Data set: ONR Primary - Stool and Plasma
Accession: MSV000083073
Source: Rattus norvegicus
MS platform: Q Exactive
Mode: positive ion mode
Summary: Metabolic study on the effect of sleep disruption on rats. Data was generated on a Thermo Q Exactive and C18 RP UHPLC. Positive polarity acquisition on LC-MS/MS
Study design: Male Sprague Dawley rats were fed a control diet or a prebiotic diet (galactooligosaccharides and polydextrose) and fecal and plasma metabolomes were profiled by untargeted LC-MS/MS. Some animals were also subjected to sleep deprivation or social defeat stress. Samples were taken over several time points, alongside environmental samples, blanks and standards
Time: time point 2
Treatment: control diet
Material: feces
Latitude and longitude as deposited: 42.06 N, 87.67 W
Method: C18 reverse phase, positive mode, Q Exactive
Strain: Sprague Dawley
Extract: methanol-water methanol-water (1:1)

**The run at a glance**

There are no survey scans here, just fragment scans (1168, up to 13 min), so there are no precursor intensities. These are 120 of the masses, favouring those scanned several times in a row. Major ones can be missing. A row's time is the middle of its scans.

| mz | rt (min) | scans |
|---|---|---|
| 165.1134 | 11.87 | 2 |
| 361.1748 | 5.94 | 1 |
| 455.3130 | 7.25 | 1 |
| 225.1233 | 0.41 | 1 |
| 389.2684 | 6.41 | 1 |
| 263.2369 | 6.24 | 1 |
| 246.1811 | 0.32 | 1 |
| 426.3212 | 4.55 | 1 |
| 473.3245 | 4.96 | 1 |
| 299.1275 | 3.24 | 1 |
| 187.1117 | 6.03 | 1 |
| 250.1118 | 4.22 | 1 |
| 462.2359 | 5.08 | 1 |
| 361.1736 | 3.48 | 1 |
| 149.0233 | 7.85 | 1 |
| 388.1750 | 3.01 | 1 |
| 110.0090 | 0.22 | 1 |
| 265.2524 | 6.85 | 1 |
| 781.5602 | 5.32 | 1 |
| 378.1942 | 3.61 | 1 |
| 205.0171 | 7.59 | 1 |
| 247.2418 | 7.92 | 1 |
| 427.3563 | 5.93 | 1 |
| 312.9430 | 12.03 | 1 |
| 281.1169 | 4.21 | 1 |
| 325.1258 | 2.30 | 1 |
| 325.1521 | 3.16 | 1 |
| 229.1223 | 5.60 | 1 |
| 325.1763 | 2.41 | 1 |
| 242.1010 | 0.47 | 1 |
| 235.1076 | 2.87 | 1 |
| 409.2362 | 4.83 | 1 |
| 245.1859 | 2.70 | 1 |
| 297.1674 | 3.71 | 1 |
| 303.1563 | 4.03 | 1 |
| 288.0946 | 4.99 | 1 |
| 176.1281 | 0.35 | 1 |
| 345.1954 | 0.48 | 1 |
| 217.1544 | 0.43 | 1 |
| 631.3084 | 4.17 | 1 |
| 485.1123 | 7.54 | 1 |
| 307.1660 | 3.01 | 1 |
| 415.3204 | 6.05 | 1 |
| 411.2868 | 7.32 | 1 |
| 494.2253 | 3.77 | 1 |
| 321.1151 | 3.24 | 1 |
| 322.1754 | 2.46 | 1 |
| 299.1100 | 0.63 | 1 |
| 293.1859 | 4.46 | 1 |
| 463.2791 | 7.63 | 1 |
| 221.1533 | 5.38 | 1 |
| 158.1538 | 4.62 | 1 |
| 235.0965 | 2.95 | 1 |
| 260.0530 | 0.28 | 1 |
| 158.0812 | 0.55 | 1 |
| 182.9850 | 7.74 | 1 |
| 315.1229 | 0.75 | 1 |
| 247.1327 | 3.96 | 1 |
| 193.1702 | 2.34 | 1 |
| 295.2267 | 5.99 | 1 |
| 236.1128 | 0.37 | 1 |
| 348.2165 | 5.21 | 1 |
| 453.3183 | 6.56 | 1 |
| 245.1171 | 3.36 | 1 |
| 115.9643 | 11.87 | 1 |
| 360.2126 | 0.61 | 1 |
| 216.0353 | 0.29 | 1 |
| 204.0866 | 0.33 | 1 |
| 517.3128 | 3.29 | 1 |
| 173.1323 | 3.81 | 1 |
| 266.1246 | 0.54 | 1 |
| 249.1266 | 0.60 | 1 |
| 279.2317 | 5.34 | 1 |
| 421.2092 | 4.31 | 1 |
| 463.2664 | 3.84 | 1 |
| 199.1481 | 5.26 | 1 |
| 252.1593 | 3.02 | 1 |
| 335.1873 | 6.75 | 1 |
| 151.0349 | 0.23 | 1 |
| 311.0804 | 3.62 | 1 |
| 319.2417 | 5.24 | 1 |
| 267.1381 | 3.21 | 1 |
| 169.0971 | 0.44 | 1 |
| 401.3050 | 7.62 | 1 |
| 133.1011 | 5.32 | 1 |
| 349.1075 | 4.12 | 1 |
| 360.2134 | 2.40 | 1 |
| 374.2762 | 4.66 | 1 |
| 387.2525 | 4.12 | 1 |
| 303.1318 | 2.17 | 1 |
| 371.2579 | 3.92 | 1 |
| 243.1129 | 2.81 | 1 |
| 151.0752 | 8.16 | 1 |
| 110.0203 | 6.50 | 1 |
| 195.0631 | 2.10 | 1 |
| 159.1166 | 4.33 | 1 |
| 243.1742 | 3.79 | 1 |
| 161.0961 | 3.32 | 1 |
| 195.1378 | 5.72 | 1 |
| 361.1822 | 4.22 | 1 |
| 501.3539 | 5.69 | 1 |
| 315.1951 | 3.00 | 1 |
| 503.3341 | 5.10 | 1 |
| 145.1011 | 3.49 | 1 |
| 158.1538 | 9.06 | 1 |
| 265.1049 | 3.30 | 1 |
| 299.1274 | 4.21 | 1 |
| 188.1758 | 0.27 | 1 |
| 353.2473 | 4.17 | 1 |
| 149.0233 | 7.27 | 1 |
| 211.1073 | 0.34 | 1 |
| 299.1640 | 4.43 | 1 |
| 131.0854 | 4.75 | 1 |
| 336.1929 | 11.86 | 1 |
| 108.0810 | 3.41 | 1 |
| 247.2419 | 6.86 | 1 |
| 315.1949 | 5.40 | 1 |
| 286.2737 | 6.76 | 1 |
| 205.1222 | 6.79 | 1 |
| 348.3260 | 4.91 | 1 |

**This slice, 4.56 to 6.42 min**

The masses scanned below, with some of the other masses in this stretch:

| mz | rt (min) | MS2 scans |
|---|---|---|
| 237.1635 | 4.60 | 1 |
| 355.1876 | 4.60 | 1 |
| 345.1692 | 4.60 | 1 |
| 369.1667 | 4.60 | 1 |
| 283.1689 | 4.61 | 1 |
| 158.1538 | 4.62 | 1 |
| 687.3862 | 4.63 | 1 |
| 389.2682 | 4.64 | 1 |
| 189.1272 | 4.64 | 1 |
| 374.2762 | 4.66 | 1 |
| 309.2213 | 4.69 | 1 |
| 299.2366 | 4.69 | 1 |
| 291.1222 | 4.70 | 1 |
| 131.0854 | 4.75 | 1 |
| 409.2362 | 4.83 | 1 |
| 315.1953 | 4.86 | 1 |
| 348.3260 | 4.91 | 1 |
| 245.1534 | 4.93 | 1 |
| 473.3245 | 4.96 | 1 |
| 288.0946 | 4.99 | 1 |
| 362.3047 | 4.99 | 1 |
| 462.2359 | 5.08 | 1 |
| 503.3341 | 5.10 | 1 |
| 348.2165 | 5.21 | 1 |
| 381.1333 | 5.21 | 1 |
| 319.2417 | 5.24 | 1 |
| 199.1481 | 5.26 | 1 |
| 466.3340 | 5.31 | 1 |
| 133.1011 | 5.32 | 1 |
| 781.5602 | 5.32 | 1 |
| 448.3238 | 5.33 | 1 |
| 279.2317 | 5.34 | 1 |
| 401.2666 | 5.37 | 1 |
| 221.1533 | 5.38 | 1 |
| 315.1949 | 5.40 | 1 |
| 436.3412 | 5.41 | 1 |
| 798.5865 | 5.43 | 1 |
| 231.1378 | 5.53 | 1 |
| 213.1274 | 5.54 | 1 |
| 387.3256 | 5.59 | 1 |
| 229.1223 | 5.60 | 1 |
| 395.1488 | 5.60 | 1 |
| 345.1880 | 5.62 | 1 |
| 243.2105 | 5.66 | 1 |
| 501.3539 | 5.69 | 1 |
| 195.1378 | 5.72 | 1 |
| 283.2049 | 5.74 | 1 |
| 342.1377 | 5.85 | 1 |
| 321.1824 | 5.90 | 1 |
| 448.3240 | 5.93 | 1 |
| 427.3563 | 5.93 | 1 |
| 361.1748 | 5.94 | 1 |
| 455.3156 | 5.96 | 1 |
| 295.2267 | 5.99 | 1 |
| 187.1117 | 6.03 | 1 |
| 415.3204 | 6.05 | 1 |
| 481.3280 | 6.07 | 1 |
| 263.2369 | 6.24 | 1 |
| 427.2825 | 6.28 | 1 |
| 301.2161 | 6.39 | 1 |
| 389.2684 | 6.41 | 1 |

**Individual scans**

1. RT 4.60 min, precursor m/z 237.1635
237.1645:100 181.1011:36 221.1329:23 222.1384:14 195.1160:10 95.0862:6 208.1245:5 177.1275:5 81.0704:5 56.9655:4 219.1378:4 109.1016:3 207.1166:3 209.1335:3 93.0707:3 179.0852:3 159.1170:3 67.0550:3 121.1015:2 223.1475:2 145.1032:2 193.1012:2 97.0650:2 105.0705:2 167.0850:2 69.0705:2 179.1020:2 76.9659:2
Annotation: Composition C18H21+; not identified further. (p = 0.93).
Peak assignments:
  237.1645 C18H21+ (precursor)
  223.1475 C17H19+ (CH2 lost)
  221.1329 C17H17+ (CH4 lost)
  209.1335 C16H17+ (C2H4 lost)
  208.1245 C16H16+•
  207.1166 C16H15+ (C2H6 lost)
  193.1012 C15H13+ (C3H8 lost)
  181.1011 C14H13+ (C4H8 lost)
  179.0852 C14H11+ (C4H10 lost)
  167.0850 C13H11+ (C5H10 lost)
  159.1170 C12H15+ (C6H6 lost)
  121.1015 C9H13+
  109.1016 C8H13+
  105.0705 C8H9+
  95.0862 C7H11+
  93.0707 C7H9+
  81.0704 C6H9+
  69.0705 C5H9+
  67.0550 C5H7+

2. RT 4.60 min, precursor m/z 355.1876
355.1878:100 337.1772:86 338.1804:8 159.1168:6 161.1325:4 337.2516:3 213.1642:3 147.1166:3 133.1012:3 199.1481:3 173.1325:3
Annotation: C20H28NaO4+; most likely C20H28O4 as [M+Na]+. No structure assigned. (p = 0.97).
Peak assignments:
  355.1878 C20H28NaO4+ (precursor)
  337.1772 C20H26NaO3+ (H2O lost)
  161.1325 C12H17+
  159.1168 C12H15+

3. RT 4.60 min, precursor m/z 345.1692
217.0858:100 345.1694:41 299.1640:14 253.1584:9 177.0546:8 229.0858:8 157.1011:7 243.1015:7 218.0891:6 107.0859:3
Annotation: Composition C20H25O5+; not identified further. (p = 1.00).
Peak assignments:
  345.1694 C20H25O5+ (precursor)
  299.1640 C19H23O3+ (CH2O2 lost)
  253.1584 C18H21O+ (C2H4O4 lost)
  243.1015 C15H15O3+
  229.0858 C14H13O3+
  217.0858 C13H13O3+
  177.0546 C10H9O3+
  157.1011 C12H13+

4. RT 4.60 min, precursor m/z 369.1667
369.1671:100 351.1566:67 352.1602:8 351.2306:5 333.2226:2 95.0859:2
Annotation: Composition C20H26NaO5+; not identified further. (p = 0.98).
Peak assignments:
  369.1671 C20H26NaO5+ (precursor)
  351.1566 C20H24NaO4+ (H2O lost)

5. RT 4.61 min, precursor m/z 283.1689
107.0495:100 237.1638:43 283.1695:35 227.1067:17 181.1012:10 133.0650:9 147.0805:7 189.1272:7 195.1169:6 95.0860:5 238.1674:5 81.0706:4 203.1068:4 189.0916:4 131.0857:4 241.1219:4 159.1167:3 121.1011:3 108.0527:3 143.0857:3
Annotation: Best ion formula, uncertain: C19H23O2+. (p = 0.57).
Peak assignments:
  283.1695 C19H23O2+ (precursor)
  237.1638 C18H21+ (CH2O2 lost)
  227.1067 C15H15O2+ (C4H8 lost)
  203.1068 C13H15O2+ (C6H8 lost)
  195.1169 C15H15+ (C4H8O2 lost)
  189.1272 C13H17O+ (C6H6O lost)
  181.1012 C14H13+
  147.0805 C10H11O+
  133.0650 C9H9O+
  107.0495 C7H7O+
  95.0860 C7H11+
  81.0706 C6H9+

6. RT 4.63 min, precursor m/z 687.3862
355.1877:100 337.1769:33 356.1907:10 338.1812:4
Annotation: Comes out with scan 2, and the two masses fit one molecule, C20H28O4, as [M+Na]+ there and [2M+Na]+ here. That would make the ion C40H56NaO8+.
Peak assignments:
  355.1877 C20H28NaO4+
  337.1769 C20H26NaO3+

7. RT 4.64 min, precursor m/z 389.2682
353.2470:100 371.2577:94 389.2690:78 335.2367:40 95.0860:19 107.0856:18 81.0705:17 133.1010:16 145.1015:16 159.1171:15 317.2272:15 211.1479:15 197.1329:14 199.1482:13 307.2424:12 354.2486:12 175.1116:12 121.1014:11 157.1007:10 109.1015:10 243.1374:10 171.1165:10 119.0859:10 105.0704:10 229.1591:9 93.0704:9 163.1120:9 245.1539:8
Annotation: Composition C24H37O4+; not identified further. (p = 1.00).
Peak assignments:
  389.2690 C24H37O4+ (precursor)
  371.2577 C24H35O3+ (H2O lost)
  353.2470 C24H33O2+ (2 H2O lost)
  335.2367 C24H31O+ (3 H2O lost)
  317.2272 C24H29+
  307.2424 C23H31+
  245.1539 C16H21O2+
  243.1374 C16H19O2+
  229.1591 C16H21O+
  211.1479 C16H19+
  199.1482 C15H19+
  197.1329 C15H17+
  175.1116 C12H15O+
  171.1165 C13H15+
  163.1120 C11H15O+
  159.1171 C12H15+
  157.1007 C12H13+
  145.1015 C11H13+
  133.1010 C10H13+
  121.1014 C9H13+
  119.0859 C9H11+
  109.1015 C8H13+
  107.0856 C8H11+
  105.0704 C8H9+
  95.0860 C7H11+
  93.0704 C7H9+
  81.0705 C6H9+

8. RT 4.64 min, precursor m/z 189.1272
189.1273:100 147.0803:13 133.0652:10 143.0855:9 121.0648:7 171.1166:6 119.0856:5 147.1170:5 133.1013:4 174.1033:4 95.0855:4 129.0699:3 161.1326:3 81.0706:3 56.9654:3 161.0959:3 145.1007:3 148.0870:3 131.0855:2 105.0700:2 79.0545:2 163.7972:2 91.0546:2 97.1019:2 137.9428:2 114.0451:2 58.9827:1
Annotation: Composition C13H17O+; not identified further. (p = 1.00).
Peak assignments:
  189.1273 C13H17O+ (precursor)
  174.1033 C12H14O+•
  171.1166 C13H15+ (H2O lost)
  161.1326 C12H17+ (CO lost)
  161.0959 C11H13O+ (C2H4 lost)
  147.1170 C11H15+ (C2H2O lost)
  147.0803 C10H11O+ (C3H6 lost)
  145.1007 C11H13+ (C2H4O lost)
  143.0855 C11H11+ (C2H6O lost)
  133.1013 C10H13+ (C3H4O lost)
  133.0652 C9H9O+ (C4H8 lost)
  131.0855 C10H11+ (C3H6O lost)
  129.0699 C10H9+ (C3H8O lost)
  121.0648 C8H9O+ (C5H8 lost)
  119.0856 C9H11+ (C4H6O lost)
  105.0700 C8H9+ (C5H8O lost)
  97.1019 C7H13+ (C6H4O lost)
  95.0855 C7H11+ (C6H6O lost)
  91.0546 C7H7+ (C6H10O lost)
  81.0706 C6H9+
  79.0545 C6H7+

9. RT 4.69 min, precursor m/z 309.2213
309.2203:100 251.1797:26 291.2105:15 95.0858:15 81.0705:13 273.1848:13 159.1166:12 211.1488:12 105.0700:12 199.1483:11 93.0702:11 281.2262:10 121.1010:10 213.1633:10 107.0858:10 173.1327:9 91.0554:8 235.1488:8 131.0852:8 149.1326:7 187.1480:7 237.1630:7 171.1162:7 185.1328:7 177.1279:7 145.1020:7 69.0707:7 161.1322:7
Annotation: Composition C22H29O+; not identified further. (p = 0.94).
Peak assignments:
  309.2203 C22H29O+ (precursor)
  291.2105 C22H27+ (H2O lost)
  281.2262 C21H29+ (CO lost)
  251.1797 C19H23+ (C3H6O lost)
  235.1488 C18H19+ (C4H10O lost)
  213.1633 C16H21+ (C6H8O lost)
  211.1488 C16H19+ (C6H10O lost)
  199.1483 C15H19+
  187.1480 C14H19+
  185.1328 C14H17+
  177.1279 C12H17O+
  173.1327 C13H17+
  171.1162 C13H15+
  161.1322 C12H17+
  159.1166 C12H15+
  149.1326 C11H17+
  145.1020 C11H13+
  131.0852 C10H11+
  121.1010 C9H13+
  107.0858 C8H11+
  105.0700 C8H9+
  95.0858 C7H11+
  93.0702 C7H9+
  81.0705 C6H9+
  69.0707 C5H9+

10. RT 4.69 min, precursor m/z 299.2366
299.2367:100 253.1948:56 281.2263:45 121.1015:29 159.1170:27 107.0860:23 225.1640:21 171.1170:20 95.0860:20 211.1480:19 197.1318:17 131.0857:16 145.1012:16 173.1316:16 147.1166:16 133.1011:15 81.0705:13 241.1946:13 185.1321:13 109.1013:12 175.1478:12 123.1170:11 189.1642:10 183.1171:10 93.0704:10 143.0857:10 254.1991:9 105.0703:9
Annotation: Composition C21H31O+; not identified further. (p = 1.00). Class: Steroids and steroid derivatives.
Peak assignments:
  299.2367 C21H31O+ (precursor)
  281.2263 C21H29+ (H2O lost)
  253.1948 C19H25+ (C2H6O lost)
  241.1946 C18H25+ (C3H6O lost)
  225.1640 C17H21+ (C4H10O lost)
  211.1480 C16H19+ (C5H12O lost)
  197.1318 C15H17+
  189.1642 C14H21+
  185.1321 C14H17+
  183.1171 C14H15+
  175.1478 C13H19+
  171.1170 C13H15+
  159.1170 C12H15+
  147.1166 C11H15+
  145.1012 C11H13+
  143.0857 C11H11+
  133.1011 C10H13+
  131.0857 C10H11+
  123.1170 C9H15+
  121.1015 C9H13+
  109.1013 C8H13+
  107.0860 C8H11+
  105.0703 C8H9+
  95.0860 C7H11+
  93.0704 C7H9+
  81.0705 C6H9+

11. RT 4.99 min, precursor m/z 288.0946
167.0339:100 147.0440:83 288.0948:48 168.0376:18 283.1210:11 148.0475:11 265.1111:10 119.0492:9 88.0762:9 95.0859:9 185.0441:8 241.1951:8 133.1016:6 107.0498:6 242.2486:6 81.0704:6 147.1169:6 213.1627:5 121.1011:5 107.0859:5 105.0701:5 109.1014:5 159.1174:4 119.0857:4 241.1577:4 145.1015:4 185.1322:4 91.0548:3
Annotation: Tentatively Sakuranetin, COc1cc(O)c2c(c1)OC(c1ccc(O)cc1)CC2=O (C16H14O5, [M+H]+). The selected precursor is its M+1 isotope peak. (p = 0.67)

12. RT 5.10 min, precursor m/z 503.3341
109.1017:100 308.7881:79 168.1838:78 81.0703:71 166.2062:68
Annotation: Best ion formula, uncertain: C28H48NaO6+. This scan alone may not settle the call.

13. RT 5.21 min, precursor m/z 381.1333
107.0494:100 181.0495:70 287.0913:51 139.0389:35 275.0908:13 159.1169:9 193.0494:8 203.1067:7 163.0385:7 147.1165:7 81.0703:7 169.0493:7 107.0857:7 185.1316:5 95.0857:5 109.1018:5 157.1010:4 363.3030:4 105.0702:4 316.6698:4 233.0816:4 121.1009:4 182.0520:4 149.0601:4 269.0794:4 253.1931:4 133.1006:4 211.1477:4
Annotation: C22H21O6+; most likely C22H20O6 as [M+H]+. No structure assigned. (p = 0.96).
Peak assignments:
  287.0913 C16H15O5+ (C6H6O lost)
  275.0908 C15H15O5+
  233.0816 C13H13O4+
  203.1067 C13H15O2+
  193.0494 C10H9O4+
  181.0495 C9H9O4+
  169.0493 C8H9O4+
  163.0385 C9H7O3+
  159.1169 C12H15+
  157.1010 C12H13+
  149.0601 C9H9O2+
  147.1165 C11H15+
  139.0389 C7H7O3+
  121.1009 C9H13+
  109.1018 C8H13+
  107.0857 C8H11+
  107.0494 C7H7O+
  105.0702 C8H9+
  95.0857 C7H11+
  81.0703 C6H9+
Structure candidates for C22H20O6 [M+H]+, most likely first:
  O=C(CCc1ccc(O)cc1)c1c(O)cc(O)c(Cc2ccccc2O)c1O (in silico), p=0.17
  CC(=O)c1c(O)c(Cc2ccccc2O)c(O)c(Cc2ccccc2O)c1O, p=0.04
  not listed, p=0.79

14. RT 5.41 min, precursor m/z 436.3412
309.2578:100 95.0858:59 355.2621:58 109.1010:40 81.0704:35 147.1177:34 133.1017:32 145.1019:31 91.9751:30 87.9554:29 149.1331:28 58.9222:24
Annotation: C26H46NO4+; most likely C26H42O4 as [M+NH4]+. No structure assigned. (p = 0.97). Class: Steroids and steroid derivatives.
Peak assignments:
  309.2578 C23H33+
  149.1331 C11H17+
  147.1177 C11H15+
  145.1019 C11H13+
  133.1017 C10H13+
  109.1010 C8H13+
  95.0858 C7H11+
  81.0704 C6H9+
Structure candidates for C26H42O4 [M+NH4]+, most likely first:
  COC(=O)CCC(C)C1CCC2C3CCC4CC(OC)CCC4(C)C3CC(=O)C12C, p=0.27
  CCOC(=O)CCC(C)C1CCC2C3CCC4CC(O)CCC4(C)C3CC(=O)C12C (in silico), p=0.11
  CC(=O)OC1CCC2(C)C(CCC3C2CCC2(C)C(C(C)CCC(=O)O)CCC32)C1, p=0.03
  not listed, p=0.59

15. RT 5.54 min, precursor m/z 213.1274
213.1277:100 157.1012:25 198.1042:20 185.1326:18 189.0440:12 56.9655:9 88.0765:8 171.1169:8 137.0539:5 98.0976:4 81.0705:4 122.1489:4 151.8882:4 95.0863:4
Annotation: Composition C15H17O+; not identified further. (p = 1.00).
Peak assignments:
  213.1277 C15H17O+ (precursor)
  198.1042 C14H14O+•
  185.1326 C14H17+ (CO lost)
  171.1169 C13H15+ (C2H2O lost)
  157.1012 C12H13+ (C3H4O lost)
  95.0863 C7H11+
  81.0705 C6H9+

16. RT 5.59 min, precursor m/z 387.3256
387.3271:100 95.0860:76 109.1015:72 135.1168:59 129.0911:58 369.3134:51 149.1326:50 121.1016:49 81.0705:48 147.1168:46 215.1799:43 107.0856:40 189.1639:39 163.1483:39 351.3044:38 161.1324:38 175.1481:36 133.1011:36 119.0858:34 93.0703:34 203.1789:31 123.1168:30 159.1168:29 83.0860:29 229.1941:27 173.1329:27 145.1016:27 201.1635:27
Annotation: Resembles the [M+H-H2O]+ spectrum of 24(S)-hydroxycholesterol (CC(C)C(O)CCC(C)C1CCC2C3CC=C4CC(O)CCC4(C)C3CCC12C, m/z 385.3465); the precursor differs by +O -CH2. That gives C26H43O2+. Treat the relationship as a lead only.
Peak assignments:
  387.3271 C26H43O2+ (precursor)
  215.1799 C16H23+
  203.1789 C15H23+
  201.1635 C15H21+
  189.1639 C14H21+
  175.1481 C13H19+
  173.1329 C13H17+
  163.1483 C12H19+
  161.1324 C12H17+
  159.1168 C12H15+
  149.1326 C11H17+
  147.1168 C11H15+
  145.1016 C11H13+
  135.1168 C10H15+
  133.1011 C10H13+
  129.0911 C7H13O2+
  123.1168 C9H15+
  121.1016 C9H13+
  119.0858 C9H11+
  109.1015 C8H13+
  107.0856 C8H11+
  95.0860 C7H11+
  93.0703 C7H9+
  83.0860 C6H11+
  81.0705 C6H9+

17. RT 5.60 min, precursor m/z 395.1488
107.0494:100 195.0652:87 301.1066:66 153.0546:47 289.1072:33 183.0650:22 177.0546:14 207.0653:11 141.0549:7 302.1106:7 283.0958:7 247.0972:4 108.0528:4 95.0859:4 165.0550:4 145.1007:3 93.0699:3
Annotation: Composition C23H23O6+; not identified further. (p = 1.00).
Peak assignments:
  301.1066 C17H17O5+ (C6H6O lost)
  289.1072 C16H17O5+
  247.0972 C14H15O4+
  207.0653 C11H11O4+
  195.0652 C10H11O4+
  183.0650 C9H11O4+
  177.0546 C10H9O3+
  153.0546 C8H9O3+
  141.0549 C7H9O3+
  107.0494 C7H7O+

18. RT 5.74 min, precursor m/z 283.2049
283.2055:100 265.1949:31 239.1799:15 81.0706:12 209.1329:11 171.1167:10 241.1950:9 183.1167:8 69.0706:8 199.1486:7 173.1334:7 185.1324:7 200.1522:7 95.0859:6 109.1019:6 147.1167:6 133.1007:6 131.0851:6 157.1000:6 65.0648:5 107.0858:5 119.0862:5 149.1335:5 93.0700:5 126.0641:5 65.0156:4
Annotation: Composition C20H27O+; not identified further. (p = 0.99).
Peak assignments:
  283.2055 C20H27O+ (precursor)
  265.1949 C20H25+ (H2O lost)
  241.1950 C18H25+ (C2H2O lost)
  239.1799 C18H23+ (C2H4O lost)
  209.1329 C16H17+ (C4H10O lost)
  199.1486 C15H19+ (C5H8O lost)
  185.1324 C14H17+ (C6H10O lost)
  183.1167 C14H15+
  173.1334 C13H17+
  171.1167 C13H15+
  149.1335 C11H17+
  147.1167 C11H15+
  133.1007 C10H13+
  131.0851 C10H11+
  119.0862 C9H11+
  109.1019 C8H13+
  107.0858 C8H11+
  95.0859 C7H11+
  93.0700 C7H9+
  81.0706 C6H9+
  69.0706 C5H9+

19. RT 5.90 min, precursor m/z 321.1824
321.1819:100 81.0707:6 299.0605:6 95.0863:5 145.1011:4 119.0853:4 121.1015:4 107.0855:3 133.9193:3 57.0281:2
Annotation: Composition C20H26NaO2+; not identified further. This ion alone may not settle the call. (p = 0.95).
Peak assignments:
  321.1819 C20H26NaO2+ (precursor)
  145.1011 C11H13+
  121.1015 C9H13+
  119.0853 C9H11+
  107.0855 C8H11+
  95.0863 C7H11+
  81.0707 C6H9+

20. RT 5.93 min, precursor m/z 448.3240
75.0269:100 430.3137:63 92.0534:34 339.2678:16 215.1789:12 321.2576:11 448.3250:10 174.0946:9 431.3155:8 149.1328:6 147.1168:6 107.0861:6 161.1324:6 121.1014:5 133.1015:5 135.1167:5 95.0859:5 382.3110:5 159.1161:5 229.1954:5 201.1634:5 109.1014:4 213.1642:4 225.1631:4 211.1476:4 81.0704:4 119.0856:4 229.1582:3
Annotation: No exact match. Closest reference: Met-DCA, CSCCC(NC(=O)CCC(C)C1CCC2C3CCC4CC(O)CCC4(C)C3CC(O)C12C)C(=O)O ([M+H-H2O]+ 506.3299), shifted by -58.0055 (-C2H2O2). That gives C27H46NO2S+. Treat the relationship as a lead only.
Peak assignments:
  448.3250 C27H46NO2S+ (precursor)
  430.3137 C27H44NOS+ (H2O lost)
  382.3110 C26H40NO+
  339.2678 C24H35O+
  321.2576 C24H33+
  229.1582 C16H21O+
  215.1789 C16H23+
  213.1642 C16H21+
  211.1476 C16H19+
  174.0946 C8H16NOS+
  161.1324 C12H17+
  159.1161 C12H15+
  149.1328 C11H17+
  147.1168 C11H15+
  135.1167 C10H15+
  133.1015 C10H13+
  121.1014 C9H13+
  119.0856 C9H11+
  109.1014 C8H13+
  107.0861 C8H11+
  95.0859 C7H11+
  92.0534 C3H10NS+
  81.0704 C6H9+
  75.0269 C3H7S+

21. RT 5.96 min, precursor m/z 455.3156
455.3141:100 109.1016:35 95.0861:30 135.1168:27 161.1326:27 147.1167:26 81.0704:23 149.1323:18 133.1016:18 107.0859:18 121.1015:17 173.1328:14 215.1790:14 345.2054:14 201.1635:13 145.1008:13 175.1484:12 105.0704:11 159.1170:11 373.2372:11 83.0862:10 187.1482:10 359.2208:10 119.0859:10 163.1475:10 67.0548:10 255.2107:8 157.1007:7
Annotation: Composition C29H43O4+; not identified further. This scan alone may not settle the call. (p = 0.95).
Peak assignments:
  455.3141 C29H43O4+ (precursor)
  373.2372 C23H33O4+ (C6H10 lost)
  345.2054 C21H29O4+
  255.2107 C19H27+
  215.1790 C16H23+
  201.1635 C15H21+
  187.1482 C14H19+
  175.1484 C13H19+
  173.1328 C13H17+
  163.1475 C12H19+
  161.1326 C12H17+
  159.1170 C12H15+
  157.1007 C12H13+
  149.1323 C11H17+
  147.1167 C11H15+
  145.1008 C11H13+
  135.1168 C10H15+
  133.1016 C10H13+
  121.1015 C9H13+
  119.0859 C9H11+
  109.1016 C8H13+
  107.0859 C8H11+
  105.0704 C8H9+
  95.0861 C7H11+
  83.0862 C6H11+
  81.0704 C6H9+
  67.0548 C5H7+

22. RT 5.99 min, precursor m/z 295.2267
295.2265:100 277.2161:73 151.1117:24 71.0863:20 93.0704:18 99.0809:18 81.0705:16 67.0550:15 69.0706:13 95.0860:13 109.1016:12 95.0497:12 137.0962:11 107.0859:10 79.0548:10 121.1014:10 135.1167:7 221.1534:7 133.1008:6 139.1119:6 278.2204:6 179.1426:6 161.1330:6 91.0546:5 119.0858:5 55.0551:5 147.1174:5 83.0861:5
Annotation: [M+H]+ of FA 18:3;O, C18H30O3; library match, given at the level the spectrum supports. Only the carbons, unsaturation and extra oxygens of the chain are known.
Peak assignments:
  295.2265 C18H31O3+ (precursor)
  277.2161 C18H29O2+ (H2O lost)
  179.1426 C12H19O+
  161.1330 C12H17+
  151.1117 C10H15O+
  147.1174 C11H15+
  137.0962 C9H13O+
  135.1167 C10H15+
  133.1008 C10H13+
  121.1014 C9H13+
  119.0858 C9H11+
  109.1016 C8H13+
  107.0859 C8H11+
  99.0809 C6H11O+
  95.0860 C7H11+
  95.0497 C6H7O+
  93.0704 C7H9+
  91.0546 C7H7+
  83.0861 C6H11+
  81.0705 C6H9+
  79.0548 C6H7+
  71.0863 C5H11+
  69.0706 C5H9+
  67.0550 C5H7+
  55.0551 C4H7+

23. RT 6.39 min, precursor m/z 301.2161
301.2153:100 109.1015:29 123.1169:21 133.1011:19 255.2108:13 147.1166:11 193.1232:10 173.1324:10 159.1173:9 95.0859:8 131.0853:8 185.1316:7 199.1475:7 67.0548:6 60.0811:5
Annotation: Composition C20H29O2+; not identified further. (p = 1.00).
Peak assignments:
  301.2153 C20H29O2+ (precursor)
  255.2108 C19H27+ (CH2O2 lost)
  199.1475 C15H19+
  193.1232 C12H17O2+
  173.1324 C13H17+
  159.1173 C12H15+
  147.1166 C11H15+
  133.1011 C10H13+
  131.0853 C10H11+
  123.1169 C9H15+
  109.1015 C8H13+
  95.0859 C7H11+
  67.0548 C5H7+

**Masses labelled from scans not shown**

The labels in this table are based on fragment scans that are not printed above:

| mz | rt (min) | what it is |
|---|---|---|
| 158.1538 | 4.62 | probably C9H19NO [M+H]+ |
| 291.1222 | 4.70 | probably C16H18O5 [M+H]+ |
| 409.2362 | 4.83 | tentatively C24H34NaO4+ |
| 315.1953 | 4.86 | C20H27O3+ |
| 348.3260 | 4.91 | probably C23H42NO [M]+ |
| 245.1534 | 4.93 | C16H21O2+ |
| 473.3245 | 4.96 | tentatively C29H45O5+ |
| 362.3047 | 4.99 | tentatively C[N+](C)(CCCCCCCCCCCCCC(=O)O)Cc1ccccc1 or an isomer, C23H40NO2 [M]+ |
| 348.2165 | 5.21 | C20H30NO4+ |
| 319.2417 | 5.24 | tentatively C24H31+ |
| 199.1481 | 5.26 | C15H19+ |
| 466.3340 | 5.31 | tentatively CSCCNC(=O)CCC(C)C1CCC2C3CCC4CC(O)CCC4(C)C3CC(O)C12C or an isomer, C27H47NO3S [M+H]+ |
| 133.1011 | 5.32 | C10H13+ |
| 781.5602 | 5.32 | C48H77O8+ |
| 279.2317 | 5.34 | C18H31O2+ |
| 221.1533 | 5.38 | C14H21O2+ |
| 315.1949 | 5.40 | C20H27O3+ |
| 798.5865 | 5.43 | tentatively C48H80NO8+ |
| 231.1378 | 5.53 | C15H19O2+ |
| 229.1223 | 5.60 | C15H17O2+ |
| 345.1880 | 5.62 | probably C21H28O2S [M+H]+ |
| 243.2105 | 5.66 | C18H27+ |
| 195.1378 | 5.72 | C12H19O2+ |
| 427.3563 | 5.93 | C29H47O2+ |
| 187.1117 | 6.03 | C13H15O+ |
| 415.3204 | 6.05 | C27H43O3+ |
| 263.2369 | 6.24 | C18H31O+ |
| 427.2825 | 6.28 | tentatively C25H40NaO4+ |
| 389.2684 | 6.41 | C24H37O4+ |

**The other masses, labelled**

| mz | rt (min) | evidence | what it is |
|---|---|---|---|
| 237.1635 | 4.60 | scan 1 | C18H21+ |
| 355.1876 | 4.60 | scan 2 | probably C20H28O4 [M+Na]+ |
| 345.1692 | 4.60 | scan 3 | C20H25O5+ |
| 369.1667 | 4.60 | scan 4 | C20H26NaO5+ |
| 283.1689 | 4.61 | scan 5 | tentatively C19H23O2+ |
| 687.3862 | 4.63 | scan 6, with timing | probably [2M+Na]+ of the molecule that gives 355.1876 (C20H28O4) |
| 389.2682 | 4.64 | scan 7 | C24H37O4+ |
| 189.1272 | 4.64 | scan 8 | C13H17O+ |
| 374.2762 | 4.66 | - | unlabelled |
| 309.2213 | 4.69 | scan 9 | C22H29O+ |
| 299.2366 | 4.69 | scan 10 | C21H31O+ |
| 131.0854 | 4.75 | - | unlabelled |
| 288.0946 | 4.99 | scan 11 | perhaps an isotope peak of C16H15O5+ |
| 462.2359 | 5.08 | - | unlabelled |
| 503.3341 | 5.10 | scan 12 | tentatively C28H48NaO6+ |
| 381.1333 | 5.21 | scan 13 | probably C22H20O6 [M+H]+ |
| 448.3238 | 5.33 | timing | probably [M+H-H2O]+ of the molecule that gives 466.3340 (C27H47NO3S) |
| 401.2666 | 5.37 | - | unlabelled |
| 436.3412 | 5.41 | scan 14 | probably C26H42O4 [M+NH4]+ |
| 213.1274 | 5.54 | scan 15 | C15H17O+ |
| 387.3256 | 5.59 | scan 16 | C26H43O2+ |
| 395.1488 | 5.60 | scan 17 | C23H23O6+ |
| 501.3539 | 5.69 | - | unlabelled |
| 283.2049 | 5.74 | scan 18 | C20H27O+ |
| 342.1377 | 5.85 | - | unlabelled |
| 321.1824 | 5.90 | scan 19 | probably C20H26NaO2+ |
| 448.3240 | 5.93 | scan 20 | C27H46NO2S+ |
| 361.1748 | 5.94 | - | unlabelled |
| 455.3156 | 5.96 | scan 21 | probably C29H43O4+ |
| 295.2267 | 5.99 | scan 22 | putatively FA 18:3;O, C18H30O3 [M+H]+ |
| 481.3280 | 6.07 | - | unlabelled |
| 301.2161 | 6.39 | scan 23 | C20H29O2+ |

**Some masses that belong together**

- At 4.60 min, 2 masses probably come from one molecule, C20H28O4: 355.1876 [M+Na]+ and 687.3862 [2M+Na]+.
- At 5.31 min, 2 masses probably come from one molecule, tentatively CSCCNC(=O)CCC(C)C1CCC2C3CCC4CC(O)CCC4(C)C3CC(O)C12C or an isomer (C27H47NO3S): 466.3340 [M+H]+ and 448.3238 [M+H-H2O]+.